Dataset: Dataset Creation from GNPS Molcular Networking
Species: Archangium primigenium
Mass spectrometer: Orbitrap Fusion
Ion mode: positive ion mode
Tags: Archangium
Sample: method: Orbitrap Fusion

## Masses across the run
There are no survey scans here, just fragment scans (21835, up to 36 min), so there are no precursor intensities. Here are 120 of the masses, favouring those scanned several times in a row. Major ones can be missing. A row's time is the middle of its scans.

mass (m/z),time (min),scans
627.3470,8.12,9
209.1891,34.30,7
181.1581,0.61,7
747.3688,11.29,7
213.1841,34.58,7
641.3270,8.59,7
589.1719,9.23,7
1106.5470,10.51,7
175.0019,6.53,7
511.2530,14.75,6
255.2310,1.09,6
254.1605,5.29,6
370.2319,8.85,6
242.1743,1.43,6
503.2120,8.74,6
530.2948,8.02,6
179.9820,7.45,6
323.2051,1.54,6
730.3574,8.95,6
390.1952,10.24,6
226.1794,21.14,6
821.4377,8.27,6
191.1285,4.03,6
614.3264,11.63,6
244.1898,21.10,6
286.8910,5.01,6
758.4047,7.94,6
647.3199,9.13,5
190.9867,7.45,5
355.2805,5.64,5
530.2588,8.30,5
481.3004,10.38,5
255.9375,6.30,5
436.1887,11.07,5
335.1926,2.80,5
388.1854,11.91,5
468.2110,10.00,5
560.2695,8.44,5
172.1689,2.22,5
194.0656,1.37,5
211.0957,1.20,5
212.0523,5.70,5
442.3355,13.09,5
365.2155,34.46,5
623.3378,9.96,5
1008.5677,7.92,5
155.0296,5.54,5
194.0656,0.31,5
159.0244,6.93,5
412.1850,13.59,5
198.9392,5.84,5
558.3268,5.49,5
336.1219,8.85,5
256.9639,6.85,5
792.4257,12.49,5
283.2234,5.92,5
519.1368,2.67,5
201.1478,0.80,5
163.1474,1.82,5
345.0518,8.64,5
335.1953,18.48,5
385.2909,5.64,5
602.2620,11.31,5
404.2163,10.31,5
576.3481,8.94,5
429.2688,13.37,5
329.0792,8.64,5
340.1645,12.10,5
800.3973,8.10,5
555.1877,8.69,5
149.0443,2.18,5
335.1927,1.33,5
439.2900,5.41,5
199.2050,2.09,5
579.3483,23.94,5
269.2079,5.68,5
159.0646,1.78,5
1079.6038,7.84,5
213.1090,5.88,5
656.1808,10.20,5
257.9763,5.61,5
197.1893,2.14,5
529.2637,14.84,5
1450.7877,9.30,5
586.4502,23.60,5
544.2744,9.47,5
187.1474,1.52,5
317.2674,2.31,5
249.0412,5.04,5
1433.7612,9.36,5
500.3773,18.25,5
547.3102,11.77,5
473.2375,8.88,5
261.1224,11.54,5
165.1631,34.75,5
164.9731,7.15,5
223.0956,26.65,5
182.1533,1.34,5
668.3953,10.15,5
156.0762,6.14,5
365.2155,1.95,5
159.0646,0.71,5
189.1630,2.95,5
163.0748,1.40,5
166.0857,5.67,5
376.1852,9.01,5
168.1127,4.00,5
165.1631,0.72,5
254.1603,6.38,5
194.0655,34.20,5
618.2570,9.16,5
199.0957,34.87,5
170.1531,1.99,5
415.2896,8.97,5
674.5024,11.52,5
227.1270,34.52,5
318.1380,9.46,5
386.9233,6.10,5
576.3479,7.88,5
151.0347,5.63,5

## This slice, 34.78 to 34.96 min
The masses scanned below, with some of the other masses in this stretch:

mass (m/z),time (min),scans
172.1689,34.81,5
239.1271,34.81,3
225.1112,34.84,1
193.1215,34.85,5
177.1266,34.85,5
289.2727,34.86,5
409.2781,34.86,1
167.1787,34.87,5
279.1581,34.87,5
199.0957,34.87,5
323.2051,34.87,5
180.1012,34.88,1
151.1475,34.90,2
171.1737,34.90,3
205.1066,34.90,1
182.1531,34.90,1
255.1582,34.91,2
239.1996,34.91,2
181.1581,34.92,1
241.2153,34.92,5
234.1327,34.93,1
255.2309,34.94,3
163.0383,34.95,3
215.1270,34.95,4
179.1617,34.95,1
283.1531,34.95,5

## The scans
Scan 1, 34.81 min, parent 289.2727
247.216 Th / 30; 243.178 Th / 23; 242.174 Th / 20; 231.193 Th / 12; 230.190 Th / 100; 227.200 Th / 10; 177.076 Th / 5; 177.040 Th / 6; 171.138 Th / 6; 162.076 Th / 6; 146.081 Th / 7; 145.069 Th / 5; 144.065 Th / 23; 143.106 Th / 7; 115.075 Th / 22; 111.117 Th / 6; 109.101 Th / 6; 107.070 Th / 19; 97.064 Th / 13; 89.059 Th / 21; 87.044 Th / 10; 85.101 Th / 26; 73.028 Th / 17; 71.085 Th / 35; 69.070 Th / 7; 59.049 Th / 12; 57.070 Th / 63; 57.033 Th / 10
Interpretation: C17H37O3+; most likely C17H36O3 as [M+H]+. No structure assigned. Confidence 0.88.
Annotated peaks: 227.200: C14H27O2+ | 143.106: C8H15O2+ | 115.075: C6H11O2+ | 111.117: C8H15+ | 109.101: C8H13+ | 107.070: C4H11O3+ | 97.064: C6H9O+ | 87.044: C4H7O2+ | 85.101: C6H13+ | 73.028: C3H5O2+ | 71.085: C5H11+ | 69.070: C5H9+ | 59.049: C3H7O+ | 57.070: C4H9+ | 57.033: C3H5O+

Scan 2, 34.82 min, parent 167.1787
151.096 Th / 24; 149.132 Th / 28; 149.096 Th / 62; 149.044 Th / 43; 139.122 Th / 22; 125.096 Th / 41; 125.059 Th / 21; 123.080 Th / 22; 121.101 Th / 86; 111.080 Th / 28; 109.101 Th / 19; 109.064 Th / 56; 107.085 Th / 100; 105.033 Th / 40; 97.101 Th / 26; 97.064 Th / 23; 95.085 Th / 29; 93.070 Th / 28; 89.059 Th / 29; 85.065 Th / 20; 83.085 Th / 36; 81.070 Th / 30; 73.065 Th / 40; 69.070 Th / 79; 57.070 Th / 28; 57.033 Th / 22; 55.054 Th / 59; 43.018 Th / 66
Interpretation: Composition C12H23+; not identified further.

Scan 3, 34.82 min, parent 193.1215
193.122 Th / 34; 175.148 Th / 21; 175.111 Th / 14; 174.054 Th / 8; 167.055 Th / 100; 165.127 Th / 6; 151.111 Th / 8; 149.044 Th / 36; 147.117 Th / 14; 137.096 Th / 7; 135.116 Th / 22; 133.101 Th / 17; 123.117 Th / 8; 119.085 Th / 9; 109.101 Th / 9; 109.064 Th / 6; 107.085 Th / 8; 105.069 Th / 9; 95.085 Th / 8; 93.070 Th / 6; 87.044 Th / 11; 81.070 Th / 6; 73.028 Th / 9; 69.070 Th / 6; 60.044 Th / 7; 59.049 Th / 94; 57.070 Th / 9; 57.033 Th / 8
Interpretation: C12H17O2+; most likely C12H16O2 as [M+H]+. No structure assigned. Confidence 0.85.
Annotated peaks: 193.122: C12H17O2+ precursor | 175.111: C12H15O+ (H2O lost) | 165.127: C11H17O+ (CO lost) | 151.111: C10H15O+ (C2H2O lost) | 147.117: C11H15+ (CH2O2 lost) | 137.096: C9H13O+ (C3H4O lost) | 135.116: C10H15+ (C2H2O2 lost) | 133.101: C10H13+ (C2H4O2 lost) | 123.117: C9H15+ (C3H2O2 lost) | 119.085: C9H11+ (C3H6O2 lost) | 109.101: C8H13+ (C4H4O2 lost) | 109.064: C7H9O+ (C5H8O lost) | 107.085: C8H11+ (C4H6O2 lost) | 105.069: C8H9+ (C4H8O2 lost) | 95.085: C7H11+ (C5H6O2 lost) | 93.070: C7H9+ | 87.044: C4H7O2+ | 81.070: C6H9+ | 73.028: C3H5O2+ | 69.070: C5H9+ | 59.049: C3H7O+ | 57.070: C4H9+ | 57.033: C3H5O+

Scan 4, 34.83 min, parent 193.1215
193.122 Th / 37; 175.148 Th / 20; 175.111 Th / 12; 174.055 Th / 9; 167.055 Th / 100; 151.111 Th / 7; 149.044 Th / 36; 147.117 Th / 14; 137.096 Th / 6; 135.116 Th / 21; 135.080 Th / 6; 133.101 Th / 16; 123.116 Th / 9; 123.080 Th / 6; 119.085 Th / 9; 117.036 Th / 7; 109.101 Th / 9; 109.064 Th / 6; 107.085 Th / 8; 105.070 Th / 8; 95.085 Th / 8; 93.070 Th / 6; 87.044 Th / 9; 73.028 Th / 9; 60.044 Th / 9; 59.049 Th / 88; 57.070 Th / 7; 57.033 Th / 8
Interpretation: C12H17O2+; most likely C12H16O2 as [M+H]+. No structure assigned.

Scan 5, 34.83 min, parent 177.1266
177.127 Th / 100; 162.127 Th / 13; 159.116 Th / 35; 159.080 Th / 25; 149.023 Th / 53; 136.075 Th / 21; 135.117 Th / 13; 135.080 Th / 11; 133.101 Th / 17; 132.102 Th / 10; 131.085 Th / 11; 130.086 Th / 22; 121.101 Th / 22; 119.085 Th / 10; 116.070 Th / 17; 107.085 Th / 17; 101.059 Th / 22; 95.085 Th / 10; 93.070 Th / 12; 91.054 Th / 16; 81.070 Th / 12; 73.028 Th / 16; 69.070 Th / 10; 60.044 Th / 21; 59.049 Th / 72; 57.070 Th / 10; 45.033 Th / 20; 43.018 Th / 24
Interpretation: C12H17O+; most likely C12H16O as [M+H]+. No structure assigned. Confidence 0.78.
Annotated peaks: 177.127: C12H17O+ precursor | 159.116: C12H15+ (H2O lost) | 135.117: C10H15+ (C2H2O lost) | 135.080: C9H11O+ (C3H6 lost) | 133.101: C10H13+ (C2H4O lost) | 131.085: C10H11+ (C2H6O lost) | 121.101: C9H13+ (C3H4O lost) | 119.085: C9H11+ (C3H6O lost) | 107.085: C8H11+ (C4H6O lost) | 95.085: C7H11+ (C5H6O lost) | 93.070: C7H9+ (C5H8O lost) | 91.054: C7H7+ (C5H10O lost) | 81.070: C6H9+ (C6H8O lost) | 69.070: C5H9+ | 59.049: C3H7O+ | 57.070: C4H9+ | 45.033: C2H5O+ | 43.018: C2H3O+

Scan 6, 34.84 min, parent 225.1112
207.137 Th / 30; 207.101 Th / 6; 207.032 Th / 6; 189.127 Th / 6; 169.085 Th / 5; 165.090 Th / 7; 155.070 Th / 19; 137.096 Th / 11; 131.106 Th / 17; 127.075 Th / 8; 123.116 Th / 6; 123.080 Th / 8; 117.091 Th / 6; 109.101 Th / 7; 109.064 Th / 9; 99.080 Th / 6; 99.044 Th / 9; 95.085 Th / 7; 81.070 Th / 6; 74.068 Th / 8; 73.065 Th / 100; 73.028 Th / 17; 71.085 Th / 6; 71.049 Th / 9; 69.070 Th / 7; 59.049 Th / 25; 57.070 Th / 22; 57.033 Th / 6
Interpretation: Composition C12H17O4+; not identified further. Confidence 1.00.
Annotated peaks: 207.101: C12H15O3+ (H2O lost) | 169.085: C9H13O3+ (C3H4O lost) | 165.090: C10H13O2+ (C2H4O2 lost) | 155.070: C8H11O3+ (C4H6O lost) | 137.096: C9H13O+ (C3H4O3 lost) | 127.075: C7H11O2+ (C5H6O2 lost) | 123.116: C9H15+ | 123.080: C8H11O+ | 117.091: C6H13O2+ | 109.101: C8H13+ | 109.064: C7H9O+ | 99.080: C6H11O+ | 99.044: C5H7O2+ | 95.085: C7H11+ | 81.070: C6H9+ | 73.065: C4H9O+ | 73.028: C3H5O2+ | 71.085: C5H11+ | 71.049: C4H7O+ | 69.070: C5H9+ | 59.049: C3H7O+ | 57.070: C4H9+ | 57.033: C3H5O+

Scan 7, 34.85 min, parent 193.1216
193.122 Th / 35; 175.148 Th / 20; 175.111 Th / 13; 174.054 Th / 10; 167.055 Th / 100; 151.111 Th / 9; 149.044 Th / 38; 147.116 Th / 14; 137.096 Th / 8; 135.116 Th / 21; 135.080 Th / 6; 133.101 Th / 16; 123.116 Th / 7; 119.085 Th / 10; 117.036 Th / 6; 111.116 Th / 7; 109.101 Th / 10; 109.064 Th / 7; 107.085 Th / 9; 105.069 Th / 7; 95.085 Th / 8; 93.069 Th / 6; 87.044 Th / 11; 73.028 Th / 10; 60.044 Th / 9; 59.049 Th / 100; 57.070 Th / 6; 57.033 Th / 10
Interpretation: C12H17O2+; most likely C12H16O2 as [M+H]+. No structure assigned. Confidence 0.85.
Annotated peaks: 193.122: C12H17O2+ precursor | 175.111: C12H15O+ (H2O lost) | 151.111: C10H15O+ (C2H2O lost) | 147.116: C11H15+ (CH2O2 lost) | 137.096: C9H13O+ (C3H4O lost) | 135.116: C10H15+ (C2H2O2 lost) | 135.080: C9H11O+ (C3H6O lost) | 133.101: C10H13+ (C2H4O2 lost) | 123.116: C9H15+ (C3H2O2 lost) | 119.085: C9H11+ (C3H6O2 lost) | 111.116: C8H15+ (C4H2O2 lost) | 109.101: C8H13+ (C4H4O2 lost) | 109.064: C7H9O+ (C5H8O lost) | 107.085: C8H11+ (C4H6O2 lost) | 105.069: C8H9+ (C4H8O2 lost) | 95.085: C7H11+ (C5H6O2 lost) | 93.069: C7H9+ | 87.044: C4H7O2+ | 73.028: C3H5O2+ | 59.049: C3H7O+ | 57.070: C4H9+ | 57.033: C3H5O+

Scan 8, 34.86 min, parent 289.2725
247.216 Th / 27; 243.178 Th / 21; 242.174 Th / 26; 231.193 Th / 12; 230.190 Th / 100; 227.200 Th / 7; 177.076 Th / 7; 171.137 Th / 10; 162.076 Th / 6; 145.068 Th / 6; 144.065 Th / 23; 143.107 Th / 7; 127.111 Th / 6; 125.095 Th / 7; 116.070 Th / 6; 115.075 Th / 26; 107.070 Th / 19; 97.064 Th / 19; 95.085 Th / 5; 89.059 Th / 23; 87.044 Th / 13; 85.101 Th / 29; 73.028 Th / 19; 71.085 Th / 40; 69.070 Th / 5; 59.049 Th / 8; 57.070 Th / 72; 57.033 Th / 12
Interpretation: C17H37O3+; most likely C17H36O3 as [M+H]+. No structure assigned. Confidence 0.88.
Annotated peaks: 227.200: C14H27O2+ | 143.107: C8H15O2+ | 127.111: C8H15O+ | 125.095: C8H13O+ | 115.075: C6H11O2+ | 107.070: C4H11O3+ | 97.064: C6H9O+ | 95.085: C7H11+ | 87.044: C4H7O2+ | 85.101: C6H13+ | 73.028: C3H5O2+ | 71.085: C5H11+ | 69.070: C5H9+ | 59.049: C3H7O+ | 57.070: C4H9+ | 57.033: C3H5O+

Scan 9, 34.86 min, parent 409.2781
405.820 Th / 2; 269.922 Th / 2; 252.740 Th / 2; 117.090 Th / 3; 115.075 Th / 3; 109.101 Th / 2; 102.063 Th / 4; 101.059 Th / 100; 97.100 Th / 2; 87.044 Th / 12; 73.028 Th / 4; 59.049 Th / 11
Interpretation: Composition C20H41O8+; not identified further. Confidence 0.92.
Chance of each structure for C20H40O8 [M+H]+: 11% CC(=O)OCC(C)OCC(C)OCC(C)OCC(C)OCC(C)OCC(C)O (in silico) | 8% CC(=O)OC(C)COC(C)COC(C)COC(C)COC(C)COC(C)CO (in silico) | 81% something else
Annotated peaks: 101.059: C5H9O2+ | 87.044: C4H7O2+ | 59.049: C3H7O+

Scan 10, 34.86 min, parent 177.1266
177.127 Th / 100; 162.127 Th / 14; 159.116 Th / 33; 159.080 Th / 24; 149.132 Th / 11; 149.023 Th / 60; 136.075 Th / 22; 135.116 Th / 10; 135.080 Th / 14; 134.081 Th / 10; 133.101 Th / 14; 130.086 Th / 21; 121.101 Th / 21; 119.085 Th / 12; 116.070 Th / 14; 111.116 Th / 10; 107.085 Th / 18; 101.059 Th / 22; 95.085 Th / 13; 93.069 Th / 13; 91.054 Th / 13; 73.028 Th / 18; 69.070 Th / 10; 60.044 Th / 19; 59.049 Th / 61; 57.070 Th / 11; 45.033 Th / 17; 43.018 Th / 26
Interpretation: C12H17O+; most likely C12H16O as [M+H]+. No structure assigned. Confidence 0.85.
Annotated peaks: 177.127: C12H17O+ precursor | 159.116: C12H15+ (H2O lost) | 149.132: C11H17+ (CO lost) | 135.116: C10H15+ (C2H2O lost) | 135.080: C9H11O+ (C3H6 lost) | 133.101: C10H13+ (C2H4O lost) | 121.101: C9H13+ (C3H4O lost) | 119.085: C9H11+ (C3H6O lost) | 111.116: C8H15+ (C4H2O lost) | 107.085: C8H11+ (C4H6O lost) | 95.085: C7H11+ (C5H6O lost) | 93.069: C7H9+ (C5H8O lost) | 91.054: C7H7+ (C5H10O lost) | 69.070: C5H9+ | 59.049: C3H7O+ | 57.070: C4H9+ | 45.033: C2H5O+ | 43.018: C2H3O+

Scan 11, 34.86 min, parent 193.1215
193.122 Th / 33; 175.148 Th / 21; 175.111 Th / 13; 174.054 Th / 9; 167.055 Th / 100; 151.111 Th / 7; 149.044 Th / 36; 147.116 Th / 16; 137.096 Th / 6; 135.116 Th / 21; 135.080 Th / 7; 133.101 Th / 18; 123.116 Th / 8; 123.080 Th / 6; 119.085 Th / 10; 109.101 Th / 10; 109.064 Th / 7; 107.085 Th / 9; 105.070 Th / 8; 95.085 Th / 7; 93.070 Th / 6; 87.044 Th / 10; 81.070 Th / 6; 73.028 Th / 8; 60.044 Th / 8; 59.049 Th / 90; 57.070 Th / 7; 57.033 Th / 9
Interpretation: C12H17O2+; most likely C12H16O2 as [M+H]+. No structure assigned. Confidence 0.85.
Annotated peaks: 193.122: C12H17O2+ precursor | 175.111: C12H15O+ (H2O lost) | 151.111: C10H15O+ (C2H2O lost) | 147.116: C11H15+ (CH2O2 lost) | 137.096: C9H13O+ (C3H4O lost) | 135.116: C10H15+ (C2H2O2 lost) | 135.080: C9H11O+ (C3H6O lost) | 133.101: C10H13+ (C2H4O2 lost) | 123.116: C9H15+ (C3H2O2 lost) | 123.080: C8H11O+ (C4H6O lost) | 119.085: C9H11+ (C3H6O2 lost) | 109.101: C8H13+ (C4H4O2 lost) | 109.064: C7H9O+ (C5H8O lost) | 107.085: C8H11+ (C4H6O2 lost) | 105.070: C8H9+ (C4H8O2 lost) | 95.085: C7H11+ (C5H6O2 lost) | 93.070: C7H9+ | 87.044: C4H7O2+ | 81.070: C6H9+ | 73.028: C3H5O2+ | 59.049: C3H7O+ | 57.070: C4H9+ | 57.033: C3H5O+

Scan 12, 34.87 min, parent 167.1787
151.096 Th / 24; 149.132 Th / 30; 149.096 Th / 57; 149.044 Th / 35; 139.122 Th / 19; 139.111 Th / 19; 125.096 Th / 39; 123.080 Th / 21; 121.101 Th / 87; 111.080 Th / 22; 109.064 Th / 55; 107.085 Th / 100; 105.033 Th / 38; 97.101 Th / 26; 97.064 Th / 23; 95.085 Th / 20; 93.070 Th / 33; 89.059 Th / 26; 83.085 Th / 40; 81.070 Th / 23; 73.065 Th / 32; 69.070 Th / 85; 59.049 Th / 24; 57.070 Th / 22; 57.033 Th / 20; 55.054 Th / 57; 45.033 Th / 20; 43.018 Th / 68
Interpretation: Composition C12H23+; not identified further.

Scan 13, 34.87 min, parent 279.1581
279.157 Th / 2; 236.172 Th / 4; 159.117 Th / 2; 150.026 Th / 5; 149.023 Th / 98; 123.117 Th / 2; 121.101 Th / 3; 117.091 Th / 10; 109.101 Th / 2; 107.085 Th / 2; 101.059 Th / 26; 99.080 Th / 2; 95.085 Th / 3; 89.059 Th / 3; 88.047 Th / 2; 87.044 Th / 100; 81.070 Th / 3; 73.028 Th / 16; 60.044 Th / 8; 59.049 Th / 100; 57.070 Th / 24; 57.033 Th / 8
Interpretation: C16H23O4+; most likely C16H22O4 as [M+H]+. No structure assigned. Confidence 0.98. Class: Benzene and substituted derivatives.
Annotated peaks: 279.157: C16H23O4+ precursor | 149.023: C8H5O3+ | 117.091: C6H13O2+ | 101.059: C5H9O2+ | 87.044: C4H7O2+ | 73.028: C3H5O2+ | 59.049: C3H7O+ | 57.070: C4H9+ | 57.033: C3H5O+

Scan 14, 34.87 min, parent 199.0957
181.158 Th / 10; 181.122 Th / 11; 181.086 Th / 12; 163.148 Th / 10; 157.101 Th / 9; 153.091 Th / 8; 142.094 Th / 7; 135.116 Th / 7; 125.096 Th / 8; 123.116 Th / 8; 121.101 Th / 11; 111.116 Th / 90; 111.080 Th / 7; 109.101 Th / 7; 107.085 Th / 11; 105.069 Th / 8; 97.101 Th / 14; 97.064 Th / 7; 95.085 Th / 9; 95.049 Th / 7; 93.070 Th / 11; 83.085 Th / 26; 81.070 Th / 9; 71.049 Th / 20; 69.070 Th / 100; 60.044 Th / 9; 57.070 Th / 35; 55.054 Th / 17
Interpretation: C10H15O4+; most likely C10H14O4 as [M+H]+. No structure assigned. Confidence 0.99.
Annotated peaks: 181.086: C10H13O3+ (H2O lost) | 153.091: C9H13O2+ (CH2O2 lost) | 125.096: C8H13O+ (C2H2O3 lost) | 121.101: C9H13+ (CH2O4 lost) | 111.116: C8H15+ (C2O4 lost) | 111.080: C7H11O+ (C3H4O3 lost) | 109.101: C8H13+ (C2H2O4 lost) | 107.085: C8H11+ (C2H4O4 lost) | 105.069: C8H9+ (C2H6O4 lost) | 97.101: C7H13+ | 97.064: C6H9O+ | 95.085: C7H11+ | 95.049: C6H7O+ | 93.070: C7H9+ | 83.085: C6H11+ | 81.070: C6H9+ | 71.049: C4H7O+ | 69.070: C5H9+ | 57.070: C4H9+ | 55.054: C4H7+

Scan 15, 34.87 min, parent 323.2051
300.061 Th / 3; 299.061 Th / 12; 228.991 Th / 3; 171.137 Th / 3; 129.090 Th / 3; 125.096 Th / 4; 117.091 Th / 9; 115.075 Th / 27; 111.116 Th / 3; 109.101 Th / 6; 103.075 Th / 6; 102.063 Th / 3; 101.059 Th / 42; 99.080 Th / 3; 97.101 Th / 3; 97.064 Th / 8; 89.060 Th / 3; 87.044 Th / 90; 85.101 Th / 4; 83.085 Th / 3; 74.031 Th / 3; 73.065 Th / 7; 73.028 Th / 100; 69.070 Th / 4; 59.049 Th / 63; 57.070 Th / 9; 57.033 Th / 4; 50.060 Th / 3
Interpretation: C15H31O7+; most likely C15H30O7 as [M+H]+. No structure assigned. Confidence 0.93.
Annotated peaks: 117.091: C6H13O2+ | 115.075: C6H11O2+ | 109.101: C8H13+ | 103.075: C5H11O2+ | 101.059: C5H9O2+ | 97.064: C6H9O+ | 87.044: C4H7O2+ | 73.065: C4H9O+ | 73.028: C3H5O2+ | 69.070: C5H9+ | 59.049: C3H7O+ | 57.070: C4H9+ | 57.033: C3H5O+

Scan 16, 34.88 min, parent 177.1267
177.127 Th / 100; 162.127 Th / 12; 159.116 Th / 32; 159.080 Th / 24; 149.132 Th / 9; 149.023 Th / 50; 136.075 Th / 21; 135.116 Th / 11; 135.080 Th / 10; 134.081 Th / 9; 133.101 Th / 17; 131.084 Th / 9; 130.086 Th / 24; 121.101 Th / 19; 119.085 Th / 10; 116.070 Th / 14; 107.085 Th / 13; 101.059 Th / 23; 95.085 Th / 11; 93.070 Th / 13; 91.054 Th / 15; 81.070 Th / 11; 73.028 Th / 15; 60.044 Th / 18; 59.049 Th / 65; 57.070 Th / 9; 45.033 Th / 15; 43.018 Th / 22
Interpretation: Composition C12H17O+; not identified further. Confidence 0.99.
Chance of each structure: 6% Dihydrojasmonic Acid, CCCCCC1C(=O)CCC1CC(=O)O as [M+H-2H2O]+ | 5% 1-methyltricyclo[5.2.2.02,6]undec-2(6)-en-8-one, CC12CCC(C(=O)C1)C1=C2CCC1 as [M+H]+ | 3% 2-methyltricyclo[5.2.2.01,5]undec-5-en-8-one, CC1CCC2=CC3CCC21CC3=O as [M+H]+ | 86% something else
Annotated peaks: 177.127: C12H17O+ precursor | 159.116: C12H15+ (H2O lost) | 149.132: C11H17+ (CO lost) | 135.116: C10H15+ (C2H2O lost) | 135.080: C9H11O+ (C3H6 lost) | 133.101: C10H13+ (C2H4O lost) | 131.084: C10H11+ (C2H6O lost) | 121.101: C9H13+ (C3H4O lost) | 119.085: C9H11+ (C3H6O lost) | 107.085: C8H11+ (C4H6O lost) | 95.085: C7H11+ (C5H6O lost) | 93.070: C7H9+ (C5H8O lost) | 91.054: C7H7+ (C5H10O lost) | 81.070: C6H9+ (C6H8O lost) | 59.049: C3H7O+ | 57.070: C4H9+ | 45.033: C2H5O+ | 43.018: C2H3O+

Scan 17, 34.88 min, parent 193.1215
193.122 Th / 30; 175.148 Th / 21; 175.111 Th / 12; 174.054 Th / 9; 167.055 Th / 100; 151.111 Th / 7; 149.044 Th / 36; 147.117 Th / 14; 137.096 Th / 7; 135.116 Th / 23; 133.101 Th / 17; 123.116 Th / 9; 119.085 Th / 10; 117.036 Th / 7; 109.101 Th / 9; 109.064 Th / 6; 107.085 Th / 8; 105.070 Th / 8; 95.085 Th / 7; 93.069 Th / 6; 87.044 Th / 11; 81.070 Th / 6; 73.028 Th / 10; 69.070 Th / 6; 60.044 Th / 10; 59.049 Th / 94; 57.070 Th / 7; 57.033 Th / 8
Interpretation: C12H17O2+; most likely C12H16O2 as [M+H]+. No structure assigned. Confidence 0.85.
Annotated peaks: 193.122: C12H17O2+ precursor | 175.111: C12H15O+ (H2O lost) | 151.111: C10H15O+ (C2H2O lost) | 147.117: C11H15+ (CH2O2 lost) | 137.096: C9H13O+ (C3H4O lost) | 135.116: C10H15+ (C2H2O2 lost) | 133.101: C10H13+ (C2H4O2 lost) | 123.116: C9H15+ (C3H2O2 lost) | 119.085: C9H11+ (C3H6O2 lost) | 109.101: C8H13+ (C4H4O2 lost) | 109.064: C7H9O+ (C5H8O lost) | 107.085: C8H11+ (C4H6O2 lost) | 105.070: C8H9+ (C4H8O2 lost) | 95.085: C7H11+ (C5H6O2 lost) | 93.069: C7H9+ | 87.044: C4H7O2+ | 81.070: C6H9+ | 73.028: C3H5O2+ | 69.070: C5H9+ | 59.049: C3H7O+ | 57.070: C4H9+ | 57.033: C3H5O+

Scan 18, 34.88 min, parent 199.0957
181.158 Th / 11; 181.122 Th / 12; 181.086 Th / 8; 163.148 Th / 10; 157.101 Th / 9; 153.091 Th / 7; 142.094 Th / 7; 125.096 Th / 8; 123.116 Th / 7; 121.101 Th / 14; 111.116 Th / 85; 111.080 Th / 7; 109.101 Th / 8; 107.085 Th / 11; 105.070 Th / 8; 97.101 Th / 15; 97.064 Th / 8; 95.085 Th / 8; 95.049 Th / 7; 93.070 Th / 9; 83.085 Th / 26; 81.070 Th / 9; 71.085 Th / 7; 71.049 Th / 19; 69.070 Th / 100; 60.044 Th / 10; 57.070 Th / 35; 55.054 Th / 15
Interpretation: C10H15O4+; most likely C10H14O4 as [M+H]+. No structure assigned. Confidence 0.99.
Annotated peaks: 181.086: C10H13O3+ (H2O lost) | 153.091: C9H13O2+ (CH2O2 lost) | 125.096: C8H13O+ (C2H2O3 lost) | 121.101: C9H13+ (CH2O4 lost) | 111.116: C8H15+ (C2O4 lost) | 111.080: C7H11O+ (C3H4O3 lost) | 109.101: C8H13+ (C2H2O4 lost) | 107.085: C8H11+ (C2H4O4 lost) | 105.070: C8H9+ (C2H6O4 lost) | 97.101: C7H13+ | 97.064: C6H9O+ | 95.085: C7H11+ | 95.049: C6H7O+ | 93.070: C7H9+ | 83.085: C6H11+ | 81.070: C6H9+ | 71.085: C5H11+ | 71.049: C4H7O+ | 69.070: C5H9+ | 57.070: C4H9+ | 55.054: C4H7+

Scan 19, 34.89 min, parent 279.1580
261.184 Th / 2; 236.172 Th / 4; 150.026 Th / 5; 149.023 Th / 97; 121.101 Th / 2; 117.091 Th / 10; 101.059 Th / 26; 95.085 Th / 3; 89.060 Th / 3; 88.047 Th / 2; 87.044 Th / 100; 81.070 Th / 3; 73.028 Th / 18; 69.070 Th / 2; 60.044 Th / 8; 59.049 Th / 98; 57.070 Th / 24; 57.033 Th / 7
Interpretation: Composition C16H23O4+; not identified further. Confidence 1.00. Class: Benzene and substituted derivatives.
Annotated peaks: 149.023: C8H5O3+ | 117.091: C6H13O2+ | 101.059: C5H9O2+ | 87.044: C4H7O2+ | 73.028: C3H5O2+ | 59.049: C3H7O+ | 57.070: C4H9+ | 57.033: C3H5O+

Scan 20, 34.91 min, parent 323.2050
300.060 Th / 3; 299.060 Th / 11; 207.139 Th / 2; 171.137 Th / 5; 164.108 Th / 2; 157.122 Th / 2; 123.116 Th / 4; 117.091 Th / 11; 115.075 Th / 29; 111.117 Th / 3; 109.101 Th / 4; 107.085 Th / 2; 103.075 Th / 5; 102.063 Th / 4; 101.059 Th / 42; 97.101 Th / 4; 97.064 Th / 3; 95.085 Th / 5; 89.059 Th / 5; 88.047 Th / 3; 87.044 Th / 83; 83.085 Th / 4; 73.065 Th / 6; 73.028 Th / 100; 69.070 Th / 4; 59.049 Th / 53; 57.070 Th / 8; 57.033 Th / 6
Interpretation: C15H31O7+; most likely C15H30O7 as [M+H]+. No structure assigned. Confidence 0.93.
Annotated peaks: 171.137: C10H19O2+ | 117.091: C6H13O2+ | 115.075: C6H11O2+ | 109.101: C8H13+ | 103.075: C5H11O2+ | 101.059: C5H9O2+ | 95.085: C7H11+ | 89.059: C4H9O2+ | 87.044: C4H7O2+ | 83.085: C6H11+ | 73.065: C4H9O+ | 73.028: C3H5O2+ | 59.049: C3H7O+ | 57.070: C4H9+ | 57.033: C3H5O+

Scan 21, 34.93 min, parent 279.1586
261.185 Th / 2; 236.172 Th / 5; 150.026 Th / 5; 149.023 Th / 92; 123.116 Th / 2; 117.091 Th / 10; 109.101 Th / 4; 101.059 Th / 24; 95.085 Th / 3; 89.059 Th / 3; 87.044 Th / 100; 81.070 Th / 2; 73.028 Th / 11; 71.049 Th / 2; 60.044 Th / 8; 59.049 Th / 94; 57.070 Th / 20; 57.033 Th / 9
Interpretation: C16H23O4+; most likely C16H22O4 as [M+H]+. No structure assigned. Confidence 0.98. Class: Benzene and substituted derivatives.
Annotated peaks: 149.023: C8H5O3+ | 117.091: C6H13O2+ | 101.059: C5H9O2+ | 87.044: C4H7O2+ | 73.028: C3H5O2+ | 59.049: C3H7O+ | 57.070: C4H9+ | 57.033: C3H5O+

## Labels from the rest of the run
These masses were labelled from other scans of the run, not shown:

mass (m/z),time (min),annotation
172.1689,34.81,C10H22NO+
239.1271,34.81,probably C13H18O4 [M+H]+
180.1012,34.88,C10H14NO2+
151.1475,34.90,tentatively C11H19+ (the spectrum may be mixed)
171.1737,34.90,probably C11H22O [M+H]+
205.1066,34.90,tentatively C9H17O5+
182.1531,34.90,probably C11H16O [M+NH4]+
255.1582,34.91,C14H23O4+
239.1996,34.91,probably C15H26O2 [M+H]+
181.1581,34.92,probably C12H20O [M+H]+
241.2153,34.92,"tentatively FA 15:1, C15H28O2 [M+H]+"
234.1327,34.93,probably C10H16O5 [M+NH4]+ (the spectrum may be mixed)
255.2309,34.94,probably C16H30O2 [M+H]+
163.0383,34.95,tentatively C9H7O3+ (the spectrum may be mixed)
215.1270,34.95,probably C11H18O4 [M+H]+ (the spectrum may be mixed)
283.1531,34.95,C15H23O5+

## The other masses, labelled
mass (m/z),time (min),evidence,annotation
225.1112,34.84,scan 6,C12H17O4+
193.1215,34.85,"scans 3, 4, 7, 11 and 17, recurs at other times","probably C12H16O2 [M+H]+ (perhaps background, or a peak's tail)"
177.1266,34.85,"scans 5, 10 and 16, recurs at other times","probably C12H16O [M+H]+ (perhaps background, or a peak's tail)"
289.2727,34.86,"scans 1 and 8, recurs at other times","probably C17H36O3 [M+H]+ (perhaps background, or a peak's tail)"
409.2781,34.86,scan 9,C20H41O8+
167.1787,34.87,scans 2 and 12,probably C12H23+
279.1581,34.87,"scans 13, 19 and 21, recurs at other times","probably C16H22O4 [M+H]+ (perhaps background, or a peak's tail)"
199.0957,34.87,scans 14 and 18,probably C10H14O4 [M+H]+
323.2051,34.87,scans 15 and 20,probably C15H30O7 [M+H]+
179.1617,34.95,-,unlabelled